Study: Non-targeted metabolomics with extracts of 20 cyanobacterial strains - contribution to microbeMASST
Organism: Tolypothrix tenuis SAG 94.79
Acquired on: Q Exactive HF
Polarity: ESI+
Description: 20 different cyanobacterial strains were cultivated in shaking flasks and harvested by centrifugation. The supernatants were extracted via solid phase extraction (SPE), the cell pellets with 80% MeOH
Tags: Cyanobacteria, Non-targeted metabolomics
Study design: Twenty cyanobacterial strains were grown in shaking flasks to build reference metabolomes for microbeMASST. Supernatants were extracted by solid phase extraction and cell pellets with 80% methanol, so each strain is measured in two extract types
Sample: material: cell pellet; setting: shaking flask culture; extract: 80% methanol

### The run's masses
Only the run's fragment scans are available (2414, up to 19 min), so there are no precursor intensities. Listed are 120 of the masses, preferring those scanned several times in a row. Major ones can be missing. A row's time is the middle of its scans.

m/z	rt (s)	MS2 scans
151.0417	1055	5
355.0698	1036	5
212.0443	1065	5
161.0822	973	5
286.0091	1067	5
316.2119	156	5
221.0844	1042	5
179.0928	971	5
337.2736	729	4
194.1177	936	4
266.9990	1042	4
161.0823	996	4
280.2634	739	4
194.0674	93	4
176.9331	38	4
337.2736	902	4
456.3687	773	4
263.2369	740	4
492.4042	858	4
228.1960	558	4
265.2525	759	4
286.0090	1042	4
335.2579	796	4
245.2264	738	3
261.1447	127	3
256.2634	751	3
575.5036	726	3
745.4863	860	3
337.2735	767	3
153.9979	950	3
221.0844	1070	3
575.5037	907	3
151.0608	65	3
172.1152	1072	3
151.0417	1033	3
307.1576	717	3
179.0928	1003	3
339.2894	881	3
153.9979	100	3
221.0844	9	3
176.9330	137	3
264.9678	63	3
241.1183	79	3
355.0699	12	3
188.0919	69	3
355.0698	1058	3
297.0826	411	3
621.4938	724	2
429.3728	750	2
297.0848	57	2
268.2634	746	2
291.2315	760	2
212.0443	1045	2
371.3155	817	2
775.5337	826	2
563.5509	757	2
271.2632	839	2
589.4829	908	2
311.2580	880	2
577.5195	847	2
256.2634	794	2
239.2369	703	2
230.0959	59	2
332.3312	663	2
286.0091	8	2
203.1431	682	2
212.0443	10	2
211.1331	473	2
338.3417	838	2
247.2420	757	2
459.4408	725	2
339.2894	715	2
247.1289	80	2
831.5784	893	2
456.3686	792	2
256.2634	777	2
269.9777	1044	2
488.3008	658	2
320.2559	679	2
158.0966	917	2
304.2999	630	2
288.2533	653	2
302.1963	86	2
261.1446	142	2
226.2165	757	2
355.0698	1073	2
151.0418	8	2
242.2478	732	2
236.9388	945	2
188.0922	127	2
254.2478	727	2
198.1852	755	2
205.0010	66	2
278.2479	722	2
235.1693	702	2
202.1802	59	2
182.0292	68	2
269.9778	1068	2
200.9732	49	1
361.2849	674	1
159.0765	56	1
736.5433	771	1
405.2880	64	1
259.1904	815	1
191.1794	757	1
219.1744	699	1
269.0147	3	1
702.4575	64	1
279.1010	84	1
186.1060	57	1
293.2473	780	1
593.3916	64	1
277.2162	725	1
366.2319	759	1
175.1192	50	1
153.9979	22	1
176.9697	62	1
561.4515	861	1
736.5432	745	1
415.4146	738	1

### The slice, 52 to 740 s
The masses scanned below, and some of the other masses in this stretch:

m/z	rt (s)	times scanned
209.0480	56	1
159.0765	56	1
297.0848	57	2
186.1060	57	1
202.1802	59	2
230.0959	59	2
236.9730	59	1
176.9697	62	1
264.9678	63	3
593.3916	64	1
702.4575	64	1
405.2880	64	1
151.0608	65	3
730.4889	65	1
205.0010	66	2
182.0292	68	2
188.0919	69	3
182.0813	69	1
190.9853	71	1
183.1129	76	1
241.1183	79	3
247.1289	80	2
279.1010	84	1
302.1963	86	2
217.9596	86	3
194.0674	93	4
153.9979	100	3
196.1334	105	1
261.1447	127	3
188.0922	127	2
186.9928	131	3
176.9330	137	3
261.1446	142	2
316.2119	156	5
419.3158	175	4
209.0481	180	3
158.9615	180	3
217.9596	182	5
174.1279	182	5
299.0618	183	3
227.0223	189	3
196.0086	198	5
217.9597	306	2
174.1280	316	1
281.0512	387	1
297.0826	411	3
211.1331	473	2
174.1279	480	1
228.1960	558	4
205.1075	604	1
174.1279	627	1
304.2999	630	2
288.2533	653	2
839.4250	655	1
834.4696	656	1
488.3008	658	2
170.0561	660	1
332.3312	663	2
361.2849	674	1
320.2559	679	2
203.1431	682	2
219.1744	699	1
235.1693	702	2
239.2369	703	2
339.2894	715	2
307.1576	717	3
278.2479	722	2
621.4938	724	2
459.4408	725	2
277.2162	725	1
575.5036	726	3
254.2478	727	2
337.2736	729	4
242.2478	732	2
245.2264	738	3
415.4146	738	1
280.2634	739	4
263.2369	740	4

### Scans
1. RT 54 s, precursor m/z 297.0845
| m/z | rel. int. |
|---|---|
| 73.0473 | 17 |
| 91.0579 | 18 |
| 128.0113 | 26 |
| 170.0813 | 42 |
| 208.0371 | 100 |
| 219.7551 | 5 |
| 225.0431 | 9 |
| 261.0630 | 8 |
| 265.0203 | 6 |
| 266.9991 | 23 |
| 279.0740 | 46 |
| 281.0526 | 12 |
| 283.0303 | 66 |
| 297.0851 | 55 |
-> Tentative composition C14H14N2NaO4+. Confidence 0.71.
Assigned peaks:
  170.0813 C8H12NO3+
  208.0371 C11H7NNaO2+
  279.0740 C14H12N2NaO3+
  297.0851 precursor

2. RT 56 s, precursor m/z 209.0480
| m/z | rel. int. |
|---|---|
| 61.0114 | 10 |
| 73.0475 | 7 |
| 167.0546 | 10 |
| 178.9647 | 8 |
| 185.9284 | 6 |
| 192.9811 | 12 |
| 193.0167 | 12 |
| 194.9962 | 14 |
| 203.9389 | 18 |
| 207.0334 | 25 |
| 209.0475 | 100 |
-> Likely siloxane background ion. A better scan would help confirm this. Confidence 0.93.

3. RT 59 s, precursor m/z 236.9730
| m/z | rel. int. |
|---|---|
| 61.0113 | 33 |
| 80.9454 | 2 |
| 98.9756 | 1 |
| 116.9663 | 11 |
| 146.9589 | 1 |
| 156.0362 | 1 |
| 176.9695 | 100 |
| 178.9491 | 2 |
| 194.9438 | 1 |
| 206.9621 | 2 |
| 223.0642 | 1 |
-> Likely inorganic or metal-containing ion. Confidence 0.80.

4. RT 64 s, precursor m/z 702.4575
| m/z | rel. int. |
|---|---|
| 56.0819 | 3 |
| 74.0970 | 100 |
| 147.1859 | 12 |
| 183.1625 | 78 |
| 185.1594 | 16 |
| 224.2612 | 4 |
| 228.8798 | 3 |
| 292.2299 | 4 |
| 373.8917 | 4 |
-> Fragments with one fitting formula: 74.0970 C4H12N+. Ranked ion formulas (unconfirmed): C40H64NO9+, score 0.40.

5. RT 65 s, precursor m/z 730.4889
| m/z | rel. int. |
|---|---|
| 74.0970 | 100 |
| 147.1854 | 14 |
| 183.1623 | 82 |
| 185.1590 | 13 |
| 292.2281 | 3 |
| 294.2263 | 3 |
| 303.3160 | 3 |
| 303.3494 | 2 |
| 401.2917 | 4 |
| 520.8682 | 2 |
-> Ranked ion formulas (unconfirmed): C42H68NO9+, score 0.61. If right, neutral C42H67NO9, [M+H]+. Under C42H68NO9+: peaks explained: 401.2917 C22H41O6+, 74.0970 C4H12N+.

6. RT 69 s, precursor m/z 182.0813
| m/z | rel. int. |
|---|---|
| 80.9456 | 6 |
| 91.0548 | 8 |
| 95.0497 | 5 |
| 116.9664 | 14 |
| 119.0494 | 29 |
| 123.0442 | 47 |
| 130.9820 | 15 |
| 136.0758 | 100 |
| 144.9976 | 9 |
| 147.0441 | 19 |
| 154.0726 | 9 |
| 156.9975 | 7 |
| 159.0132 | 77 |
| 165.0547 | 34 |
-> Likely Tyrosine, NC(Cc1ccc(O)cc1)C(=O)O (C9H11NO3, [M+H]+). Confidence 0.87. Class: Carboxylic acids and derivatives.
Assigned peaks:
  91.0548 C7H7+ benzyl/tropylium
  95.0497 C6H7O+ (piece *c1ccc(O)cc1)
  119.0494 C8H7O+
  123.0442 C7H7O2+
  136.0758 C8H10NO+ tyrosine immonium
  147.0441 C9H7O2+
  165.0547 C9H9O3+
Possible structures for C9H11NO3 [M+H]+ (probability):
  Tyrosine, NC(Cc1ccc(O)cc1)C(=O)O (0.87)
  none of these (0.13)

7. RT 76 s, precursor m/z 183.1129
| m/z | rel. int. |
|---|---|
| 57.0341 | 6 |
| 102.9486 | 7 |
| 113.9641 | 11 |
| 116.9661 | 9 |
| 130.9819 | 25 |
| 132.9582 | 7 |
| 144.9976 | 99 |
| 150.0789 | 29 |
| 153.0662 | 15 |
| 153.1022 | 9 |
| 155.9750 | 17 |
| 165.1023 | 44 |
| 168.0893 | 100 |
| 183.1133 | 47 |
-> Tentative composition C9H15N2O2+. This spectrum alone may not be enough to confirm it. Confidence 0.75.
Assigned peaks:
  57.0341 C3H5O+
  150.0789 C8H10N2O+•
  153.0662 C7H9N2O2+
  153.1022 C8H13N2O+
  165.1023 C9H13N2O+
  168.0893 C8H12N2O2+•
  183.1133 precursor

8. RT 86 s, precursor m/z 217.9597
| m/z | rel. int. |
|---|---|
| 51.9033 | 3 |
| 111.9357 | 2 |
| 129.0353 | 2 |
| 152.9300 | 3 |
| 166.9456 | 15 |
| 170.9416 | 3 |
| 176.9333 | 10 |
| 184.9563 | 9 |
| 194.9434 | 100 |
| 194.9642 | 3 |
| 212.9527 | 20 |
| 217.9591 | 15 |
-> Likely inorganic or metal-containing ion. Confidence 0.80.

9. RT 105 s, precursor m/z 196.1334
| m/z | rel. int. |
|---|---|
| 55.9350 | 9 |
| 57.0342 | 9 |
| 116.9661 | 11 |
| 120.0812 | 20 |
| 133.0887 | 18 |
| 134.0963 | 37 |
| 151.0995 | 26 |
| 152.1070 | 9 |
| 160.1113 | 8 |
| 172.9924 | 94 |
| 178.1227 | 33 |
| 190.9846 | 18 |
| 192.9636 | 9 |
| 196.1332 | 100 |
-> Ion formula C11H18NO2+; adduct and structure open. Confidence 1.00.
Assigned peaks:
  57.0342 C3H5O+
  120.0812 C8H10N+
  134.0963 C9H12N+
  151.0995 C9H13NO+•
  152.1070 C9H14NO+
  178.1227 C11H16NO+
  196.1332 precursor

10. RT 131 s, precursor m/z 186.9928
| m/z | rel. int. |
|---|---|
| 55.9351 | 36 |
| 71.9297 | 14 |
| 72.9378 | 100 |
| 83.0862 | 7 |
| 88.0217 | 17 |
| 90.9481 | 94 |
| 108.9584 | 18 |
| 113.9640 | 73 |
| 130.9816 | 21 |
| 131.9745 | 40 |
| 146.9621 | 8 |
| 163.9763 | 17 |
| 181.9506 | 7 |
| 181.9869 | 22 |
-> Likely inorganic or metal-containing ion. Confidence 0.80.

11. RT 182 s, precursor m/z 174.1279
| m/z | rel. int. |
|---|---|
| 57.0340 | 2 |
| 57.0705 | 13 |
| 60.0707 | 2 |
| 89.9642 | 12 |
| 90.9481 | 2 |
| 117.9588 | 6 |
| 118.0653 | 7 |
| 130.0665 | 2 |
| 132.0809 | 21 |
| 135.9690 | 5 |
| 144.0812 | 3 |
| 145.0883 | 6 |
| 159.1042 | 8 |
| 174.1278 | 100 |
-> [M+H]+ of C12H15N; best candidate, uncertain: 2,2,4-Trimethyl-1,2-dihydroquinoline, CC1=CC(C)(C)Nc2ccccc21. Confidence 0.60.
Assigned peaks:
  57.0705 C4H9+
  118.0653 C8H8N+
  132.0809 C9H10N+
  144.0812 C10H10N+
  145.0883 C10H11N+•
  159.1042 C11H13N+•
  174.1278 precursor
Possible structures for C12H15N [M+H]+ (probability):
  2,2,4-Trimethyl-1,2-dihydroquinoline, CC1=CC(C)(C)Nc2ccccc21 (0.60)
  3-tert-butyl-1H-indole, CC(C)(C)c1c[nH]c2ccccc12 (0.06)
  2-tert-butyl-3H-indole, CC(C)(C)C1=Nc2ccccc2C1 (0.04)
  none of these (0.30)

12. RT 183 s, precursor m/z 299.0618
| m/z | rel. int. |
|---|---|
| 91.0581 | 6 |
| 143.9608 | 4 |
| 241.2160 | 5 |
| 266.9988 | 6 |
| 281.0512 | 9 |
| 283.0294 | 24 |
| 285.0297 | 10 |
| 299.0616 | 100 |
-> Likely metal adduct ion. Confidence 0.52.

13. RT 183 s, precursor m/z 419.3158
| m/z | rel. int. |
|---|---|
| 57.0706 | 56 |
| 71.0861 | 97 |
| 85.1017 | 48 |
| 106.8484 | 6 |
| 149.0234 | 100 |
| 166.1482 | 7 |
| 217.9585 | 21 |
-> Fragments with one fitting formula: 149.0234 C8H5O3+, 85.1017 C6H13+, 71.0861 C5H11+.

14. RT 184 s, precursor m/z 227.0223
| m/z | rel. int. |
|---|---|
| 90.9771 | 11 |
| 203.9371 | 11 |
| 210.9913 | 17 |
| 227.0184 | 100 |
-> Likely inorganic or metal-containing ion. A better scan would help confirm this. Confidence 0.78.

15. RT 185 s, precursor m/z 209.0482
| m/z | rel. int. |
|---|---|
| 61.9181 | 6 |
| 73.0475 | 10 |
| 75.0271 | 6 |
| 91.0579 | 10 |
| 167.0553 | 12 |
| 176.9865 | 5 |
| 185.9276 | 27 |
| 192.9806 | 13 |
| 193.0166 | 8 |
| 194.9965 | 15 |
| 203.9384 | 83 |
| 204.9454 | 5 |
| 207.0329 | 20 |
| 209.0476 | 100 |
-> Likely inorganic or metal-containing ion. A better scan would help confirm this. Confidence 0.78.

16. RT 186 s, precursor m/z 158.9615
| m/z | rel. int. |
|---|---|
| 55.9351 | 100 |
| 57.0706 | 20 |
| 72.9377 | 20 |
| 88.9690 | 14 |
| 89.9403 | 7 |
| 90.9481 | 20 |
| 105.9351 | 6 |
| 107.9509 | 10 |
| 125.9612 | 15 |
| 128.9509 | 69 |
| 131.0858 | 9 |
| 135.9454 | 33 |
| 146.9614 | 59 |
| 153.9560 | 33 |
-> Likely salt cluster ion. Confidence 0.80.

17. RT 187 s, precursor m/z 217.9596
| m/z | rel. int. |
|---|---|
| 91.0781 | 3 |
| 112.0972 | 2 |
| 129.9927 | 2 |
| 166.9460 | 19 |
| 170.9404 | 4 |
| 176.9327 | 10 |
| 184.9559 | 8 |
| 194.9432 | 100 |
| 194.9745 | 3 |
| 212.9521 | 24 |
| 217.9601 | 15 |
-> Likely inorganic or metal-containing ion. Confidence 0.80.

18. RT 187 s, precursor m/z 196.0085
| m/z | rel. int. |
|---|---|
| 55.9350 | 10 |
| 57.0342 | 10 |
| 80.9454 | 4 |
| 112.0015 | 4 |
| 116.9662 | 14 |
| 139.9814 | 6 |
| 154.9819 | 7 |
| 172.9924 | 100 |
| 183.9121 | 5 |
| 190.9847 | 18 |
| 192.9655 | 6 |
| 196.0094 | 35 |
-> Likely inorganic or metal-containing ion. Confidence 0.80.

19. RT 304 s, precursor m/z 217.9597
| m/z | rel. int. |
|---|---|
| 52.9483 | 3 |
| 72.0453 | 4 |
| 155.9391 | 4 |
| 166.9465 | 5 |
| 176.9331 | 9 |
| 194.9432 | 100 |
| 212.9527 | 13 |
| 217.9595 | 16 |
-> Likely inorganic or metal-containing ion. Confidence 0.80.

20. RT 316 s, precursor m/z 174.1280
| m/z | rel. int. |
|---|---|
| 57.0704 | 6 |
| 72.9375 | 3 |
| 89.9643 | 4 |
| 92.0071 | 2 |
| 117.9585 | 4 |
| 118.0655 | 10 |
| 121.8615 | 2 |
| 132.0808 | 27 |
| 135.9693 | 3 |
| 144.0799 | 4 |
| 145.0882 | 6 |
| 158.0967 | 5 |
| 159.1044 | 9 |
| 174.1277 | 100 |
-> [M+H]+ of C12H15N; best candidate, uncertain: 2,2,4-Trimethyl-1,2-dihydroquinoline, CC1=CC(C)(C)Nc2ccccc21. Confidence 0.59.
Assigned peaks:
  57.0704 C4H9+
  118.0655 C8H8N+
  132.0808 C9H10N+
  145.0882 C10H11N+•
  158.0967 C11H12N+
  159.1044 C11H13N+•
  174.1277 precursor
Possible structures for C12H15N [M+H]+ (probability):
  2,2,4-Trimethyl-1,2-dihydroquinoline, CC1=CC(C)(C)Nc2ccccc21 (0.59)
  3-tert-butyl-1H-indole, CC(C)(C)c1c[nH]c2ccccc12 (0.06)
  2-tert-butyl-3H-indole, CC(C)(C)C1=Nc2ccccc2C1 (0.04)
  none of these (0.31)

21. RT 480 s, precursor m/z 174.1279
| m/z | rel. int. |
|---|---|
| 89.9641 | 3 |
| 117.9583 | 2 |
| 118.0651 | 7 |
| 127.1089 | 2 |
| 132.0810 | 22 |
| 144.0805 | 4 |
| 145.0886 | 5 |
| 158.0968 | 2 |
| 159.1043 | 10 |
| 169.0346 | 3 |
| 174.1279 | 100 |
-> [M+H]+ of C12H15N; best candidate, uncertain: 2,2,4-Trimethyl-1,2-dihydroquinoline, CC1=CC(C)(C)Nc2ccccc21. Confidence 0.56.
Assigned peaks:
  118.0651 C8H8N+
  132.0810 C9H10N+
  144.0805 C10H10N+
  145.0886 C10H11N+•
  158.0968 C11H12N+
  159.1043 C11H13N+•
  174.1279 precursor
Possible structures for C12H15N [M+H]+ (probability):
  2,2,4-Trimethyl-1,2-dihydroquinoline, CC1=CC(C)(C)Nc2ccccc21 (0.56)
  3-tert-butyl-1H-indole, CC(C)(C)c1c[nH]c2ccccc12 (0.06)
  2-tert-butyl-3H-indole, CC(C)(C)C1=Nc2ccccc2C1 (0.04)
  none of these (0.34)

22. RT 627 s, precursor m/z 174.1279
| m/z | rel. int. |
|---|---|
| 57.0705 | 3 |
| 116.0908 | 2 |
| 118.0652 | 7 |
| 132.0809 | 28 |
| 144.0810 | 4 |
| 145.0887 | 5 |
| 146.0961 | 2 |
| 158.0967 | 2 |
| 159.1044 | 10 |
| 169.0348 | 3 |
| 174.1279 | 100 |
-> Likely 2,2,4-Trimethyl-1,2-dihydroquinoline, CC1=CC(C)(C)Nc2ccccc21 (C12H15N, [M+H]+). Confidence 0.86. Class: Quinolines and derivatives.
Assigned peaks:
  57.0705 C4H9+
  118.0652 C8H8N+
  132.0809 C9H10N+
  144.0810 C10H10N+
  145.0887 C10H11N+•
  146.0961 C10H12N+
  158.0967 C11H12N+
  159.1044 C11H13N+•
  174.1279 precursor
Possible structures for C12H15N [M+H]+ (probability):
  2,2,4-Trimethyl-1,2-dihydroquinoline, CC1=CC(C)(C)Nc2ccccc21 (0.86)
  none of these (0.14)

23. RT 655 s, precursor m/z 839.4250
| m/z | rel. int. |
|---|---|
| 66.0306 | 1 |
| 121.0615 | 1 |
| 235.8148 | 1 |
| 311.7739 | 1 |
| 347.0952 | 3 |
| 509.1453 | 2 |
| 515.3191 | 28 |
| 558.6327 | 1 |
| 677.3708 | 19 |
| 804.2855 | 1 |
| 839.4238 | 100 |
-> C37H68NaO19+; most likely C37H68O19 as [M+Na]+. No structure assigned. Confidence 0.81. Class: Glycerolipids. Another ion of the same compound would help confirm this.
Assigned peaks:
  347.0952 C12H20NaO10+
  515.3191 C25H48NaO9+
  839.4238 precursor

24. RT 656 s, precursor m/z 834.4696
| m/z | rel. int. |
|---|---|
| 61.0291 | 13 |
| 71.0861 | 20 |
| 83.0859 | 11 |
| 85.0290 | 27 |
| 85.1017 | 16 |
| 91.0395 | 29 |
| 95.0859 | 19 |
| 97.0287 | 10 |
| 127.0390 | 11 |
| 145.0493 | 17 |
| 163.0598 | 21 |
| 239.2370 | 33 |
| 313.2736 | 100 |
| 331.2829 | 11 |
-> Appears at about the same time as scan 23, and the two masses fit one molecule, C37H68O19, as [M+Na]+ there and [M+NH4]+ here. That would make the ion C37H72NO19+.
Assigned peaks:
  61.0291 C2H5O2+
  71.0861 C5H11+
  83.0859 C6H11+
  85.0290 C4H5O2+
  85.1017 C6H13+
  91.0395 C3H7O3+
  95.0859 C7H11+
  97.0287 C5H5O2+
  127.0390 C6H7O3+
  145.0493 C6H9O4+
  163.0598 C6H11O5+
  239.2370 C16H31O+

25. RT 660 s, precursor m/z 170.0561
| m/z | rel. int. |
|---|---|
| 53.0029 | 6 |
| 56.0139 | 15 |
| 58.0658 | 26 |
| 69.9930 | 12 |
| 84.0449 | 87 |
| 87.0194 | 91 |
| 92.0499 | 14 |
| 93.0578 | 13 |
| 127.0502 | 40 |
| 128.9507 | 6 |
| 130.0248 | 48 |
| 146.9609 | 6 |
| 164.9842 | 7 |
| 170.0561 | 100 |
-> C6H8N3O3+; most likely C6H7N3O3 as [M+H]+. No structure assigned. Confidence 0.86.
Assigned peaks:
  53.0029 C3HO+
  56.0139 C2H2NO+
  58.0658 C3H8N+
  69.9930 C2NO2+
  84.0449 C4H6NO+
  87.0194 C2H3N2O2+
  127.0502 C5H7N2O2+
  130.0248 C3H4N3O3+
  170.0561 precursor
Possible structures for C6H7N3O3 [M+H]+ (probability):
  6-prop-2-enoxy-1H-1,3,5-triazine-2,4-dione, C=CCOc1nc(=O)[nH]c(=O)[nH]1 (0.12)
  1-prop-2-enyl-1,3,5-triazinane-2,4,6-trione, C=CCn1c(=O)[nH]c(=O)[nH]c1=O (0.12)
  none of these (0.76)

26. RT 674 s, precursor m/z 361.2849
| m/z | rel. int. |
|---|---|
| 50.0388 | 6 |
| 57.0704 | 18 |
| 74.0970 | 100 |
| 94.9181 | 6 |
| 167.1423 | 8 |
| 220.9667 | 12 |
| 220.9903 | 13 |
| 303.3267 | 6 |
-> Ranked ion formulas (unconfirmed): C22H37N2O2+, score 0.62. If right, neutral C22H36N2O2, [M+H]+. Under C22H37N2O2+: fragments: 74.0970 C4H12N+, 57.0704 C4H9+.

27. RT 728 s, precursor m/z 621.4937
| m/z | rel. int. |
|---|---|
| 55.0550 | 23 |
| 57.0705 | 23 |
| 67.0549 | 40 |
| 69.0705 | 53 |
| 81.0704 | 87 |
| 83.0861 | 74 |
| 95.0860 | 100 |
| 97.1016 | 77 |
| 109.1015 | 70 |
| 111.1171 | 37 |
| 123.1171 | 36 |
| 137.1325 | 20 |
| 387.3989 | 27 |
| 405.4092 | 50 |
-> [M+H]+ of C34H68O9; a weak lead is CC(O)CC(O)CCCCCCCCCCCCCCCCCCCCCC(O)CCOC1OC(CO)C(O)C(O)C1O or something close to it. Confidence 0.50. Class: Fatty Acyls.
Assigned peaks:
  55.0550 C4H7+
  57.0705 C4H9+
  67.0549 C5H7+
  69.0705 C5H9+
  81.0704 C6H9+
  83.0861 C6H11+
  95.0860 C7H11+
  97.1016 C7H13+
  109.1015 C8H13+
  111.1171 C8H15+
  123.1171 C9H15+
  137.1325 C10H17+

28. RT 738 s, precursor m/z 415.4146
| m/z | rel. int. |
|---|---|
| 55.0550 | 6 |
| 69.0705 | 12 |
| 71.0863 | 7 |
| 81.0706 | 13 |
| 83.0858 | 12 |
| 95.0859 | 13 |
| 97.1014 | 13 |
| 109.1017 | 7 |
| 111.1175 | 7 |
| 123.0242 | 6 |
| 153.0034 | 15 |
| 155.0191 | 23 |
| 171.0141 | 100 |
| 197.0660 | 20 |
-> Ion formula C26H55O3+; adduct and structure open. A better scan would help confirm this. Some main peaks are unassigned, so the spectrum may be mixed.

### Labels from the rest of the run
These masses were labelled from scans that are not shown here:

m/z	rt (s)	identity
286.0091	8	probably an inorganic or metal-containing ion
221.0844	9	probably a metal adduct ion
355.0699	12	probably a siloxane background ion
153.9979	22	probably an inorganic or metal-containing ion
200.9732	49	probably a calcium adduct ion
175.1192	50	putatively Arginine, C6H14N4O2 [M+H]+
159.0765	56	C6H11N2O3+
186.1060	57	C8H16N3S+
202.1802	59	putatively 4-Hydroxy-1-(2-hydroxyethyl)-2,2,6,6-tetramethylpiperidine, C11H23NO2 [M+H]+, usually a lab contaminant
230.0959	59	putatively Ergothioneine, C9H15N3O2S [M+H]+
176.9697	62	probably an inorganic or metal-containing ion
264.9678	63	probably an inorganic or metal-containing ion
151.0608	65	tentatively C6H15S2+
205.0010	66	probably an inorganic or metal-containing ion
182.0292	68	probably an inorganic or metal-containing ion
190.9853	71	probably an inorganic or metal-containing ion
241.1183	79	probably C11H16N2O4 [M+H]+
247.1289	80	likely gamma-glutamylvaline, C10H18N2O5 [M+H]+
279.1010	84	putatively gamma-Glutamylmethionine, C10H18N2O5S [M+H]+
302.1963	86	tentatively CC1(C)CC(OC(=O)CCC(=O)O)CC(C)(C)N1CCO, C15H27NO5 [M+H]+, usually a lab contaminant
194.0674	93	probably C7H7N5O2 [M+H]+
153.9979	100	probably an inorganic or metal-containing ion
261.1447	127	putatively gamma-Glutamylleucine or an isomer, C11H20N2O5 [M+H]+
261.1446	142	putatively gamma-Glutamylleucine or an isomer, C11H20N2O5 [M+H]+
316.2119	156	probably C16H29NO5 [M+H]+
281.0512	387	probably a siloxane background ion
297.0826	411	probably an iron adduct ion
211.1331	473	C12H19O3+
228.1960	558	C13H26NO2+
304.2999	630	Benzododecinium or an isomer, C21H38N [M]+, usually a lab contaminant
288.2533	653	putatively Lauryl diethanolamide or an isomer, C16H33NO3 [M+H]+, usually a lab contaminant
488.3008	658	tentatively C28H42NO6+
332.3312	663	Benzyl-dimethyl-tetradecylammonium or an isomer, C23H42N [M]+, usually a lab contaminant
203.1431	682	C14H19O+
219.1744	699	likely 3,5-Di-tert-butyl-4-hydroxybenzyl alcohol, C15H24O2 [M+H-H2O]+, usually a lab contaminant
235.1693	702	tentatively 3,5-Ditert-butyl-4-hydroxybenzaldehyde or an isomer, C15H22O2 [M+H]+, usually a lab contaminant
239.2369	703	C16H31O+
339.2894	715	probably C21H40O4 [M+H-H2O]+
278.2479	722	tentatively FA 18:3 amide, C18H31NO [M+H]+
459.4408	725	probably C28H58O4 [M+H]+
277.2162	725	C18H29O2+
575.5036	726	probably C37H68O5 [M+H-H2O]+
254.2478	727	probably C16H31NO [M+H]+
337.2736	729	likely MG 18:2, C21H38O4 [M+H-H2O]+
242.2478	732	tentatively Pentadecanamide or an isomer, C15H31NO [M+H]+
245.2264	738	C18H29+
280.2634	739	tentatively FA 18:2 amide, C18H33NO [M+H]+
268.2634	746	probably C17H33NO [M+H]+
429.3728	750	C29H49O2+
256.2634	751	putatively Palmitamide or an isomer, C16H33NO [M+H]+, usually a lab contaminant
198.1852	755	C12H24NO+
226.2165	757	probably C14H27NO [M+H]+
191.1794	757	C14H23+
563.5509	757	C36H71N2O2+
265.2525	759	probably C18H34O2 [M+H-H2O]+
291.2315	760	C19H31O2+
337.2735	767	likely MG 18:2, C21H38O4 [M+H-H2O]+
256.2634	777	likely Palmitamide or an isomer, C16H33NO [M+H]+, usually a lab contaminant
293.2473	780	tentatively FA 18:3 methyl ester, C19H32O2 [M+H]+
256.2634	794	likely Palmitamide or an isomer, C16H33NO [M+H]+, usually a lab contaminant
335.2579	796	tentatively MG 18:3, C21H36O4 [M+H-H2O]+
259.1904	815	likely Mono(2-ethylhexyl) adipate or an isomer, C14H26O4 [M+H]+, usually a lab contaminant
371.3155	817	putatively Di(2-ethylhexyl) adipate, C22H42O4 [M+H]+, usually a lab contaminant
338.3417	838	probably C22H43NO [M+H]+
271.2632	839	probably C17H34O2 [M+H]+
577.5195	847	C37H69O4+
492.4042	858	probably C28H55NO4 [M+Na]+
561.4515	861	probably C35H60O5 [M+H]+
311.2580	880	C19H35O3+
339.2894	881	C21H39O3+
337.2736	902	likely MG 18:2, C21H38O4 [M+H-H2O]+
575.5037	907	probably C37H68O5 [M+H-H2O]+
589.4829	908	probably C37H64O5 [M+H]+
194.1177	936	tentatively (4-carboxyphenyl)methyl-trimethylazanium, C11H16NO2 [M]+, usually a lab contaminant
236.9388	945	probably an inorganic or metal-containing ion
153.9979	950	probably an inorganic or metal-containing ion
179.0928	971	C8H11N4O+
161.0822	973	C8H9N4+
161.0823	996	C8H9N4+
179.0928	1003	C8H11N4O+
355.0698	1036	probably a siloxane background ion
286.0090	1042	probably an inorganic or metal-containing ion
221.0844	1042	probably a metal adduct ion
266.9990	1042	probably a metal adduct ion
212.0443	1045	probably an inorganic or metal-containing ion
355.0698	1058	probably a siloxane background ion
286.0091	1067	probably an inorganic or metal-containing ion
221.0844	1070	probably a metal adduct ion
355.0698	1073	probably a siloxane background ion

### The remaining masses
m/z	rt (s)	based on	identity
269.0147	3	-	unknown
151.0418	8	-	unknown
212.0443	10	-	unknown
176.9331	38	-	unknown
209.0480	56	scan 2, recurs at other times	probably a siloxane background ion (perhaps background, or a peak's tail)
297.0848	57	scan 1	tentatively C14H14N2NaO4+
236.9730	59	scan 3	probably an inorganic or metal-containing ion
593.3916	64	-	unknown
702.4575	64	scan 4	unknown
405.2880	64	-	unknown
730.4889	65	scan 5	unknown
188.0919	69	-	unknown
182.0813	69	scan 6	likely Tyrosine, C9H11NO3 [M+H]+
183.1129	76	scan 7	tentatively C9H15N2O2+
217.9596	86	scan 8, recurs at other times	probably an inorganic or metal-containing ion (perhaps background, or a peak's tail)
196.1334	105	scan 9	C11H18NO2+
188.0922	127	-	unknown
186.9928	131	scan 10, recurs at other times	probably an inorganic or metal-containing ion (perhaps background, or a peak's tail)
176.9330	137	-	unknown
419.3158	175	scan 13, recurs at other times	unknown (perhaps background, or a peak's tail)
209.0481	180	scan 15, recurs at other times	probably an inorganic or metal-containing ion (perhaps background, or a peak's tail)
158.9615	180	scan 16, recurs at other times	probably a salt cluster ion (perhaps background, or a peak's tail)
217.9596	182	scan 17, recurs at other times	probably an inorganic or metal-containing ion (perhaps background, or a peak's tail)
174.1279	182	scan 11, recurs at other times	tentatively 2,2,4-Trimethyl-1,2-dihydroquinoline, C12H15N [M+H]+, usually a lab contaminant (perhaps background, or a peak's tail)
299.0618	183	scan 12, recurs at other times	probably a metal adduct ion (perhaps background, or a peak's tail)
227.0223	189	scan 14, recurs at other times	probably an inorganic or metal-containing ion (perhaps background, or a peak's tail)
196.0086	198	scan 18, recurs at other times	probably an inorganic or metal-containing ion (perhaps background, or a peak's tail)
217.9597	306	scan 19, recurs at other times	probably an inorganic or metal-containing ion (perhaps background, or a peak's tail)
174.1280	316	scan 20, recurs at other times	tentatively 2,2,4-Trimethyl-1,2-dihydroquinoline, C12H15N [M+H]+, usually a lab contaminant (perhaps background, or a peak's tail)
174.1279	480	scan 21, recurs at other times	tentatively 2,2,4-Trimethyl-1,2-dihydroquinoline, C12H15N [M+H]+, usually a lab contaminant (perhaps background, or a peak's tail)
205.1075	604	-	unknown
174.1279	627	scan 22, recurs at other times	likely 2,2,4-Trimethyl-1,2-dihydroquinoline, C12H15N [M+H]+, usually a lab contaminant (perhaps background, or a peak's tail)
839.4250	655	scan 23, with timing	probably [M+Na]+ of the molecule that gives 834.4696 (C37H68O19)
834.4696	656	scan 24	probably C37H68O19 [M+NH4]+
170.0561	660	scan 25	probably C6H7N3O3 [M+H]+
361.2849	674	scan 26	unknown
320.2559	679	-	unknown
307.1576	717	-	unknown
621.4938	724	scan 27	tentatively CC(O)CC(O)CCCCCCCCCCCCCCCCCCCCCC(O)CCOC1OC(CO)C(O)C(O)C1O or an isomer, C34H68O9 [M+H]+
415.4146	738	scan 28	probably C26H55O3+ (the spectrum may be mixed)
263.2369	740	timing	probably [M+H-NH3]+ of the molecule that gives 280.2634 (tentatively FA 18:2 amide)
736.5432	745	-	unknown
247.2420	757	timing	probably [M+H-2H2O]+ of the molecule that gives 265.2525 (C18H34O2)
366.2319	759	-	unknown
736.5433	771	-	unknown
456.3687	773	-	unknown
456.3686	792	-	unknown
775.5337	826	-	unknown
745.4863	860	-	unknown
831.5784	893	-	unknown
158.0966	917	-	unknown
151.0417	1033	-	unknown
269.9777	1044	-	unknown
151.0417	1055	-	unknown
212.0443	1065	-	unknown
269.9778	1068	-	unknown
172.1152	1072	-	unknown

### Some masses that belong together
- At 656 s, 2 masses probably come from one molecule, C37H68O19: 834.4696 [M+NH4]+ and 839.4250 [M+Na]+.
- At 739 s, 2 masses probably come from one molecule, tentatively FA 18:2 amide (C18H33NO): 280.2634 [M+H]+ and 263.2369 [M+H-NH3]+.
- At 759 s, 2 masses probably come from one molecule, C18H34O2: 265.2525 [M+H-H2O]+ and 247.2420 [M+H-2H2O]+.